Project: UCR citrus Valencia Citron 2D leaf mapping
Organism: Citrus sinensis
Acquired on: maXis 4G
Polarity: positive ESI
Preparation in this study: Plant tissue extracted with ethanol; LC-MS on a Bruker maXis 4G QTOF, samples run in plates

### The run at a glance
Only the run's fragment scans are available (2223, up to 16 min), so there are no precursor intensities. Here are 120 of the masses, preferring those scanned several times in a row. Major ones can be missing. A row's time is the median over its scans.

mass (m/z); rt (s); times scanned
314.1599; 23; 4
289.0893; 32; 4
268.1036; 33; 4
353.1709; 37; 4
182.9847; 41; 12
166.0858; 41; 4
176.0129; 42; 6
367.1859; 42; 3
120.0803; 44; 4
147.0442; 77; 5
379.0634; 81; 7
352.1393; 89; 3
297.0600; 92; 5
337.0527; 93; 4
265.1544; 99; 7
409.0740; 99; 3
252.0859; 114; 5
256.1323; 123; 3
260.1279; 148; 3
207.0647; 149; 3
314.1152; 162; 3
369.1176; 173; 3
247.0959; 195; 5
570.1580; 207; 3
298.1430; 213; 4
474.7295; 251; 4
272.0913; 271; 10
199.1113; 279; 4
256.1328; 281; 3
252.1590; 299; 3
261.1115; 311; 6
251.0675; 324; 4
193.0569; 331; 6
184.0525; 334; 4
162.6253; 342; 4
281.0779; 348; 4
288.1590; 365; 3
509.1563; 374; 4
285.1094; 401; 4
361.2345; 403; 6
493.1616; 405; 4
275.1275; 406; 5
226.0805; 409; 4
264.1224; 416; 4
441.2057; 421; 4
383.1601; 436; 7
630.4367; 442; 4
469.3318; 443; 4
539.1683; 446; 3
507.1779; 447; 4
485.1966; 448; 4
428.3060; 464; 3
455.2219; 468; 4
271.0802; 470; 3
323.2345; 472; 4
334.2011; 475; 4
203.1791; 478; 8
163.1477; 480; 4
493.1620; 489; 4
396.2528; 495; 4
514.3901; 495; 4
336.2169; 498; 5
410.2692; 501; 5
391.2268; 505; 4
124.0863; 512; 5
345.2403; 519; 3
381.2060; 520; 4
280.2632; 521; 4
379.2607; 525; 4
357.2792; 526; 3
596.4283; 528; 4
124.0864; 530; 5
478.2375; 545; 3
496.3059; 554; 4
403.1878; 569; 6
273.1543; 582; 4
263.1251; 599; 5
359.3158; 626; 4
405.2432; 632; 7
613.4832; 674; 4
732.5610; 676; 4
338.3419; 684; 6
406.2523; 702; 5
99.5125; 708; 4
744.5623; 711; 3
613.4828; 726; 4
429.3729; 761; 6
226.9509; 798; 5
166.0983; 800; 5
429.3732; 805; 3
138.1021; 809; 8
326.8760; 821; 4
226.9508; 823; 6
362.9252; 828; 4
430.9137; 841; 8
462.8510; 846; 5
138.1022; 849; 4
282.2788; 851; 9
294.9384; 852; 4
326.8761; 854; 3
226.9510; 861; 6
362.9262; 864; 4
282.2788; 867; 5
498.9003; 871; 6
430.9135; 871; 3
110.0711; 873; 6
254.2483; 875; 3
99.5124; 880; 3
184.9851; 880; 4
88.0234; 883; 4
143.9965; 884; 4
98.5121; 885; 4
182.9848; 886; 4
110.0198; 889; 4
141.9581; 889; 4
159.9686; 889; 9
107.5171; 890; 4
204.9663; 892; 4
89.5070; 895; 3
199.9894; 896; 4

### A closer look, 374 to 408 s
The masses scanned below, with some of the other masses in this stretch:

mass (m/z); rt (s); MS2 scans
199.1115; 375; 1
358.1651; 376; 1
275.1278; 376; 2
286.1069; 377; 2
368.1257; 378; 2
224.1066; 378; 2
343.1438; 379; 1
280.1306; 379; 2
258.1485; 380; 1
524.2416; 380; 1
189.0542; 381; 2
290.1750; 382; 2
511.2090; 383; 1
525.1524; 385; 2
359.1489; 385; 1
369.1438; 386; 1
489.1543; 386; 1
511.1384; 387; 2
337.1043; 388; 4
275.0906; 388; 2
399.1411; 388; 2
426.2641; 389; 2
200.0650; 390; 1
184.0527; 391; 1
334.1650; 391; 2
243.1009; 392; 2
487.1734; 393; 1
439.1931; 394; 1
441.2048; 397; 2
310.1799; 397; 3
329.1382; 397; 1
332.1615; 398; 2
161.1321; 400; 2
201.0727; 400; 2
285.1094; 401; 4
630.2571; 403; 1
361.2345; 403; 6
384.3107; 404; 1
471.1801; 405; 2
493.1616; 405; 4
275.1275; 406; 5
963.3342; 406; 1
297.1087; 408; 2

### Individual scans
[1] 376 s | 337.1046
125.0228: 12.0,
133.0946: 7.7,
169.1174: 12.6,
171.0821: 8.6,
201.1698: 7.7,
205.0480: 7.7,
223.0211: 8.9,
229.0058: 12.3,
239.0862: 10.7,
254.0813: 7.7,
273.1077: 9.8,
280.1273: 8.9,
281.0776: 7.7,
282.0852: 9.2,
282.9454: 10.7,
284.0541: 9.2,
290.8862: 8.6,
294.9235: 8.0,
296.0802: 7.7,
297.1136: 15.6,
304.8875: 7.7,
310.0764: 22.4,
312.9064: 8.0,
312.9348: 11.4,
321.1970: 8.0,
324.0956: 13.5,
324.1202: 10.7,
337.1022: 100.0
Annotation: Best ion formula, uncertain: C18H18NaO5+. Another ion of the same compound would help confirm this.

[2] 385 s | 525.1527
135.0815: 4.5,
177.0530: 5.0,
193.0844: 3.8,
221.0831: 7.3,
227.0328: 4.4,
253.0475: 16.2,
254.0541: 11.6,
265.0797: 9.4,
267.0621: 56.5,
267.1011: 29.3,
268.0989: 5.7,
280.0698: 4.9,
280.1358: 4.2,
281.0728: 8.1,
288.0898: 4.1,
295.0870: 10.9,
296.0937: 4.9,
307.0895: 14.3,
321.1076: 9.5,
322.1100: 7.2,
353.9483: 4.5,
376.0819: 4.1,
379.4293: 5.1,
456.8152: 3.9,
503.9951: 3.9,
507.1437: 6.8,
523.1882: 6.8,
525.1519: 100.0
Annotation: Candidate ion formulas, none certain: C23H29N2O10S+, score 0.30.

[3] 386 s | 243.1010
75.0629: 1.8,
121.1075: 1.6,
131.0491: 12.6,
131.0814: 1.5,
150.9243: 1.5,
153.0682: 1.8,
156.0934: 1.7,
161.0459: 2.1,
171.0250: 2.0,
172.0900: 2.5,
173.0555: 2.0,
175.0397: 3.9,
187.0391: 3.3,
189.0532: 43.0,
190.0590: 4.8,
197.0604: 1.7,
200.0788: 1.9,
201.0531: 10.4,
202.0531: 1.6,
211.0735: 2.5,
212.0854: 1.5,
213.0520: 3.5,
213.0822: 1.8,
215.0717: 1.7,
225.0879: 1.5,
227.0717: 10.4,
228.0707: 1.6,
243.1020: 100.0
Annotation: Ion formula C15H15O3+; adduct and structure open. A better scan would help confirm this. Confidence 0.97.
Peak assignments: 131.0491 C9H7O+; 187.0391 C11H7O3+ (C4H8 lost); 189.0532 C11H9O3+ (C4H6 lost); 201.0531 C12H9O3+ (C3H6 lost); 211.0735 C14H11O2+ (CH4O lost); 243.1020 C15H15O3+ precursor

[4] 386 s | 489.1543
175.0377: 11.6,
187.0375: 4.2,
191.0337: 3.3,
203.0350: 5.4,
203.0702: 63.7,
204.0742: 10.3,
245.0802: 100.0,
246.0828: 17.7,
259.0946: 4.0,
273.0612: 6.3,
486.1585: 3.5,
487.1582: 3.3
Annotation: Ion formula C28H25O8+; adduct and structure open. Confidence 0.97. Class: Coumarins and derivatives.
Peak assignments: 175.0377 C10H7O3+; 187.0375 C11H7O3+; 203.0702 C12H11O3+; 245.0802 C14H13O4+; 259.0946 C15H15O4+; 273.0612 C11H13O8+

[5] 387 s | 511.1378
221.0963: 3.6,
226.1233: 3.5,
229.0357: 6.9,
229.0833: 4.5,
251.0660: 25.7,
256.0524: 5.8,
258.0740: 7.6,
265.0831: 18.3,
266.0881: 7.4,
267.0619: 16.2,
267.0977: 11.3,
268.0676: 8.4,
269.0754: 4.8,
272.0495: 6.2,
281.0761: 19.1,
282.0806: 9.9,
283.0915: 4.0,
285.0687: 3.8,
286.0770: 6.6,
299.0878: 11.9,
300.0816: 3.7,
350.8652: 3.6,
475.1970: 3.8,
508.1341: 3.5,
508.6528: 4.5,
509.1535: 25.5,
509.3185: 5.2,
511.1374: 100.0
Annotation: Best ion formula, uncertain: C28H24NaO8+. Another ion of the same compound would help confirm this. Confidence 0.87.
Peak assignments: 221.0963 C16H13O+; 229.0833 C12H14NaO3+; 251.0660 C14H12NaO3+; 258.0740 C11H14O7+•; 265.0831 C15H14NaO3+; 267.0619 C14H12NaO4+; 267.0977 C15H16NaO3+; 281.0761 C15H14NaO4+; 283.0915 C15H16NaO4+; 299.0878 C15H16NaO5+; 511.1374 C28H24NaO8+ precursor

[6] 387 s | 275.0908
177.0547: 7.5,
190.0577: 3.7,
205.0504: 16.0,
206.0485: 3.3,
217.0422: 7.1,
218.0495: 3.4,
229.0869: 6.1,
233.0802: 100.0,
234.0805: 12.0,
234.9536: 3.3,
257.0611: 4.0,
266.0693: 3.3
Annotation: Best ion formula, uncertain: C15H15O5+. A better scan would help confirm this. Confidence 0.79.
Peak assignments: 177.0547 C10H9O3+ (C5H6O2 lost); 233.0802 C13H13O4+ (C2H2O lost)

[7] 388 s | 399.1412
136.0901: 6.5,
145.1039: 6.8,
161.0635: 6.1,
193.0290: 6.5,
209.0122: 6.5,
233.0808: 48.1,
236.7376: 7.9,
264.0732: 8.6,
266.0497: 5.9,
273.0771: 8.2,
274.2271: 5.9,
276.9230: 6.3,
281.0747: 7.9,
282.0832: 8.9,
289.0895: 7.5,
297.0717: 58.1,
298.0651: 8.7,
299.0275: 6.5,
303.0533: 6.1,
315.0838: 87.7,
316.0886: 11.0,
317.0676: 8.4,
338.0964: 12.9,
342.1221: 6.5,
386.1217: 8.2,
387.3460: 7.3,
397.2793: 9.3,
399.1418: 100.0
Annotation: Best ion formula, uncertain: C20H24NaO7+. Confidence 0.84.
Peak assignments: 233.0808 C13H13O4+; 297.0717 C15H14NaO5+; 399.1418 C20H24NaO7+ precursor
Structure candidates for C20H24O7 [M+Na]+, most likely first: Lobatin b, C=C1C(=O)OC2C=C(C)C3=CC(=O)C(C)(O3)C(O)C(OC(=O)CC(C)C)C12 (0.10); Budlein A isolvalerate, C=C1C(=O)OC2C=C(CO)C3=CC(=O)C(C)(CC(OC(=O)CC(C)C)C12)O3 (0.08); C=C1C(=O)OC2C=C(CO)C3=CC(=O)C(C)(CC(OC(=O)C(C)CC)C12)O3 (0.03); something else (0.79)

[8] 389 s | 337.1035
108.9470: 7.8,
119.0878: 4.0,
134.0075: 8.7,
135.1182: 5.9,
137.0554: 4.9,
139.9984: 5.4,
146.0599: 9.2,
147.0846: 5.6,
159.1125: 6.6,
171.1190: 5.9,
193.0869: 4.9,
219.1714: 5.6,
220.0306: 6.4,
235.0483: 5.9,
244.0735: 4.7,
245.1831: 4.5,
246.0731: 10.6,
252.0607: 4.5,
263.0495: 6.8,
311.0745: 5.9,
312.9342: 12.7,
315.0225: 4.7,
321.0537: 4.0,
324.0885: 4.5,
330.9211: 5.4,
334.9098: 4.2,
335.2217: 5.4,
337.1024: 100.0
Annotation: Best ion formula, uncertain: C18H18NaO5+. Another ion of the same compound would help confirm this.

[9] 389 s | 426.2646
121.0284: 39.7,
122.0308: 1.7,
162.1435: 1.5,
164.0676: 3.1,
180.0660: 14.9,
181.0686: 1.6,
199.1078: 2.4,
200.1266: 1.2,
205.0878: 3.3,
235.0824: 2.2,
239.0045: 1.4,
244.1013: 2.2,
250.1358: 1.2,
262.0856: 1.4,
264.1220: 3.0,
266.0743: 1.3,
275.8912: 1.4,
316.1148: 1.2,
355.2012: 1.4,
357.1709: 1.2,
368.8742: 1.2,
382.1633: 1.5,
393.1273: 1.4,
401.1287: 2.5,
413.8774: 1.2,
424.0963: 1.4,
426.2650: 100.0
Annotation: C26H36NO4+; most likely C26H35NO4 as [M+H]+. No structure assigned. A better scan would help confirm this. Confidence 0.70.
Peak assignments: 121.0284 C7H5O2+; 180.0660 C9H10NO3+; 264.1220 C14H18NO4+; 426.2650 C26H36NO4+ precursor

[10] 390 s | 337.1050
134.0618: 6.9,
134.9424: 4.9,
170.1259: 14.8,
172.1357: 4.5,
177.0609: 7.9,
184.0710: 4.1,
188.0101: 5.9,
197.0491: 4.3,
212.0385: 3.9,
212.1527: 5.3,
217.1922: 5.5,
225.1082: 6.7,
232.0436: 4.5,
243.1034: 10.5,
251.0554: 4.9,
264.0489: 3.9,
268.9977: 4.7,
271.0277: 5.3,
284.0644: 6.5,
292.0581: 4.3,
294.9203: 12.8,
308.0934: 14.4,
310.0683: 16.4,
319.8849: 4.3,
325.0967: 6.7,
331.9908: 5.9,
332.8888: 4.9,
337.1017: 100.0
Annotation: Best ion formula, uncertain: C18H18NaO5+. Another ion of the same compound would help confirm this.

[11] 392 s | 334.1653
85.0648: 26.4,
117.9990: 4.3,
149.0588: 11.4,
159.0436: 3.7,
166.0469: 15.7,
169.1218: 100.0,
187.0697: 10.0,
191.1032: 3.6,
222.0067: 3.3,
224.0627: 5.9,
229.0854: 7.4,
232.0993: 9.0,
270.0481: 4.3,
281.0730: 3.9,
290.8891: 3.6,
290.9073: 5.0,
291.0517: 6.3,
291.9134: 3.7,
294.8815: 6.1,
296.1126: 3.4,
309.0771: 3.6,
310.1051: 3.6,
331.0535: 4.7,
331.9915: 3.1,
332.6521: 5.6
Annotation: Best ion formula, uncertain: C18H24NO5+. Confidence 0.60.
Peak assignments: 85.0648 C5H9O+; 149.0588 C9H9O2+; 169.1218 C10H17O2+; 229.0854 C14H13O3+

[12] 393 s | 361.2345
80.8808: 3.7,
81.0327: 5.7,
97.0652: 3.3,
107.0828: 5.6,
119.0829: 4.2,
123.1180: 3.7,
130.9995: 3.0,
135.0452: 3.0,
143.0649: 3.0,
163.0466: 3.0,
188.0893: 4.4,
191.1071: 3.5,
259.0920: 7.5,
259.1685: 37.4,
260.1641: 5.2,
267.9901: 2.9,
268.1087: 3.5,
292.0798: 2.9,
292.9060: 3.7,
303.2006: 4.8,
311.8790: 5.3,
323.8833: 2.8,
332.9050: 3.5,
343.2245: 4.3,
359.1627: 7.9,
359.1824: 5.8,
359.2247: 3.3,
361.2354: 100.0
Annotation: C20H34NaO4+; most likely C20H34O4 as [M+Na]+. No structure assigned. Confidence 0.70.
Peak assignments: 81.0327 C5H5O+; 97.0652 C6H9O+; 191.1071 C12H15O2+; 259.1685 C17H23O2+; 343.2245 C20H32NaO3+ (H2O lost); 361.2354 C20H34NaO4+ precursor

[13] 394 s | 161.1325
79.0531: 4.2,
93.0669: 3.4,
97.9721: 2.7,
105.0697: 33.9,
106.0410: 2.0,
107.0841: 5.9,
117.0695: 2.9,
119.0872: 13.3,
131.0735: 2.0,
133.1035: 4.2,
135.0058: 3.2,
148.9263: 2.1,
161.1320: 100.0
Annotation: Ion formula C12H17+; adduct and structure open. A better scan would help confirm this. Confidence 0.97.
Peak assignments: 79.0531 C6H7+ (C6H10 lost); 105.0697 C8H9+ (C4H8 lost); 117.0695 C9H9+ (C3H8 lost); 161.1320 C12H17+ precursor

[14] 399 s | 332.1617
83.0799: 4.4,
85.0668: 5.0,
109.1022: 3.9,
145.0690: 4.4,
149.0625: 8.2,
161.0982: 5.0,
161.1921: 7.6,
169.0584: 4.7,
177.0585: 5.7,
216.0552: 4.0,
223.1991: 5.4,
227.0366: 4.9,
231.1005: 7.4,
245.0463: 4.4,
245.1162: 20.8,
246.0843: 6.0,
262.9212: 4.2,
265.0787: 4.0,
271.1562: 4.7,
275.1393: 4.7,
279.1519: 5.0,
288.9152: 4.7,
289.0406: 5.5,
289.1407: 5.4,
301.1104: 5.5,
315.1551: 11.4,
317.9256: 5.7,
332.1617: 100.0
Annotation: Best ion formula, uncertain: C20H23NNaO2+. Another ion of the same compound would help confirm this.

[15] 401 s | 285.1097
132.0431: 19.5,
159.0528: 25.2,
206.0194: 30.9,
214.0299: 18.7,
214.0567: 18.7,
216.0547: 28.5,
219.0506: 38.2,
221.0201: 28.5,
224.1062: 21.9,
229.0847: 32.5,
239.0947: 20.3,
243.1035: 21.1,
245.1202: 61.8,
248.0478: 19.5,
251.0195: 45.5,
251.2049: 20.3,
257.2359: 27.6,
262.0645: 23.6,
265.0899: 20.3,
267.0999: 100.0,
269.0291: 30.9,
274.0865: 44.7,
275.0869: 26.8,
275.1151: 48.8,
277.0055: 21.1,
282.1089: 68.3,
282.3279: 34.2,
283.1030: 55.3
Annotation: Best ion formula, uncertain: C15H18NaO4+. Some main peaks are unassigned, so the spectrum may be mixed.

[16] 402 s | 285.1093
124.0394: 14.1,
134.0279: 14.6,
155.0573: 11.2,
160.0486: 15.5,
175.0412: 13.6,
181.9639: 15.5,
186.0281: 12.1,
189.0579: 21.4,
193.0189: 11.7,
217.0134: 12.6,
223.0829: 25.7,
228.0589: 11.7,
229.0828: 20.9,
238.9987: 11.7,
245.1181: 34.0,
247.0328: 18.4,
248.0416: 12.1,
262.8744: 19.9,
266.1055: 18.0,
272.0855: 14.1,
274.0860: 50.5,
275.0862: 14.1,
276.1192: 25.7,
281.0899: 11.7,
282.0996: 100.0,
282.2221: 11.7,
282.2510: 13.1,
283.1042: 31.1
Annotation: Best ion formula, uncertain: C15H18NaO4+. A better scan would help confirm this. Some main peaks are unassigned, so the spectrum may be mixed.

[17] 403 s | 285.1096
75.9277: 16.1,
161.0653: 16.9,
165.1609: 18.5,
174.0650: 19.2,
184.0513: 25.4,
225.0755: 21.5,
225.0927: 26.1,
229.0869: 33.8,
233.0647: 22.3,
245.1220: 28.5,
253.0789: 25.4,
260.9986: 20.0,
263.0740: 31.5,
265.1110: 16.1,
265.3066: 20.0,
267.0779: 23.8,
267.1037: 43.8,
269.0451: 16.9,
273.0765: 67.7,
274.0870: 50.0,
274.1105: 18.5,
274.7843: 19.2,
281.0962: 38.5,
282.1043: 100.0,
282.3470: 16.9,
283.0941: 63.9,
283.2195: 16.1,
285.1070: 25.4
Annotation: Best ion formula, uncertain: C15H18NaO4+. A better scan would help confirm this. Some main peaks are unassigned, so the spectrum may be mixed.

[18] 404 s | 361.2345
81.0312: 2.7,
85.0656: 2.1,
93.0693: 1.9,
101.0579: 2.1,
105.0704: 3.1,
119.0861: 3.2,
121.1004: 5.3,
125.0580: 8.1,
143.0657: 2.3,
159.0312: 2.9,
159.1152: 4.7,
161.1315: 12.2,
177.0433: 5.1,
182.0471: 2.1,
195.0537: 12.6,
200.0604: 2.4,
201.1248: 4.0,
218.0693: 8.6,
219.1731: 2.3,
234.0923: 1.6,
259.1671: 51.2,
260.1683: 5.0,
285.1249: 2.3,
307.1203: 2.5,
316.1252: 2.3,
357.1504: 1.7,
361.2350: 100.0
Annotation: C20H34NaO4+; most likely C20H34O4 as [M+Na]+. No structure assigned. Confidence 0.89.
Peak assignments: 81.0312 C3H6NaO+; 105.0704 C8H9+; 119.0861 C9H11+; 121.1004 C9H13+; 161.1315 C12H17+; 201.1248 C12H18NaO+; 219.1731 C15H23O+; 361.2350 C20H34NaO4+ precursor

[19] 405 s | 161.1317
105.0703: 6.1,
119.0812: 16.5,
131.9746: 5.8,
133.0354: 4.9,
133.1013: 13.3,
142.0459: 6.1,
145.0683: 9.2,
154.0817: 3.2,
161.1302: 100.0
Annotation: Neutral losses: C2H4 to 133.1013. Fragments with one fitting formula: 133.1013 C10H13+, 105.0703 C8H9+.

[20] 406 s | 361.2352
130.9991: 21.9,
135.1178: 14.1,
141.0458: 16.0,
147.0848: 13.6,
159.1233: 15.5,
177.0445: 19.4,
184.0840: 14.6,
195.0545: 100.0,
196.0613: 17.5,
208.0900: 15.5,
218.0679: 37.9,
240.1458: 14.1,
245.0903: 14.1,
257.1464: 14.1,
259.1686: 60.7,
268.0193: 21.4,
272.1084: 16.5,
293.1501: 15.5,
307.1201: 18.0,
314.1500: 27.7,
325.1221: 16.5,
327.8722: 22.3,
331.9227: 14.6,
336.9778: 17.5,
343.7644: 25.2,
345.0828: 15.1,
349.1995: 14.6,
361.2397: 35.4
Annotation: Ion formula C20H34NaO4+; adduct and structure open. A better scan would help confirm this. Some main peaks are unassigned, so the spectrum may be mixed.

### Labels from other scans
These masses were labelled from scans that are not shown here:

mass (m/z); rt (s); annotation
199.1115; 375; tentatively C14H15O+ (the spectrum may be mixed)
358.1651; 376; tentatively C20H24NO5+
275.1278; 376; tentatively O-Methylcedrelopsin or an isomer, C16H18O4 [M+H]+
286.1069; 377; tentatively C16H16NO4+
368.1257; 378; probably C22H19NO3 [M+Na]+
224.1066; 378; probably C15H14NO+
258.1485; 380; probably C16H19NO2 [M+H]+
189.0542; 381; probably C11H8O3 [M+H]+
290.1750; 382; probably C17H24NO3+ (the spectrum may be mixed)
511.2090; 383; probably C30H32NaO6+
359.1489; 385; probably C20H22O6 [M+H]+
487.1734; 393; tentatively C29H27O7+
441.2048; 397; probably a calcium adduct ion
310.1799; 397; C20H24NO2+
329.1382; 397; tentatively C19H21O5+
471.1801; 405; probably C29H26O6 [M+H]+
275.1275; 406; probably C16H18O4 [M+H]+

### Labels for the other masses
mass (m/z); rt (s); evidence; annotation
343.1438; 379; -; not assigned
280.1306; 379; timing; probably [M+Na]+ of the molecule that gives 258.1485 (C16H19NO2)
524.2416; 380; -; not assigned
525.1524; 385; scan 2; not assigned
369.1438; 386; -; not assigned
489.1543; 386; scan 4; C28H25O8+
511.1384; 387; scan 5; tentatively C28H24NaO8+
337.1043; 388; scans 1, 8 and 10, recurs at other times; tentatively C18H18NaO5+ (perhaps background, or a peak's tail)
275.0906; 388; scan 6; tentatively C15H15O5+
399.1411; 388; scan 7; tentatively C20H24NaO7+
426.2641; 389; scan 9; probably C26H35NO4 [M+H]+
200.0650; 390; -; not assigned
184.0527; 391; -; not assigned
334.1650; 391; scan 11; tentatively C18H24NO5+
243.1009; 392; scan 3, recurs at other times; probably C15H15O3+ (perhaps background, or a peak's tail)
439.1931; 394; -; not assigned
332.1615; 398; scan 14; tentatively C20H23NNaO2+
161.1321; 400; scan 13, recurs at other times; probably C12H17+ (perhaps background, or a peak's tail)
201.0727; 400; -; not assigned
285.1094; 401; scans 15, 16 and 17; tentatively C15H18NaO4+ (the spectrum may be mixed)
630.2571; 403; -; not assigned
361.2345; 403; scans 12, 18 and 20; probably C20H34O4 [M+Na]+
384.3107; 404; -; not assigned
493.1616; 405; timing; probably [M+Na]+ of the molecule that gives 471.1801 (C29H26O6)
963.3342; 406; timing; probably [2M+Na]+ of the molecule that gives 471.1801 (C29H26O6)
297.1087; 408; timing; probably [M+Na]+ of the molecule that gives 275.1275 (C16H18O4)

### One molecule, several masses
- At 380 s, 2 masses probably come from one molecule, C16H19NO2: 258.1485 [M+H]+ and 280.1306 [M+Na]+.
- At 405 s, 3 masses probably come from one molecule, C29H26O6: 471.1801 [M+H]+, 493.1616 [M+Na]+ and 963.3342 [2M+Na]+.
- At 406 s, 2 masses probably come from one molecule, C16H18O4: 275.1275 [M+H]+ and 297.1087 [M+Na]+.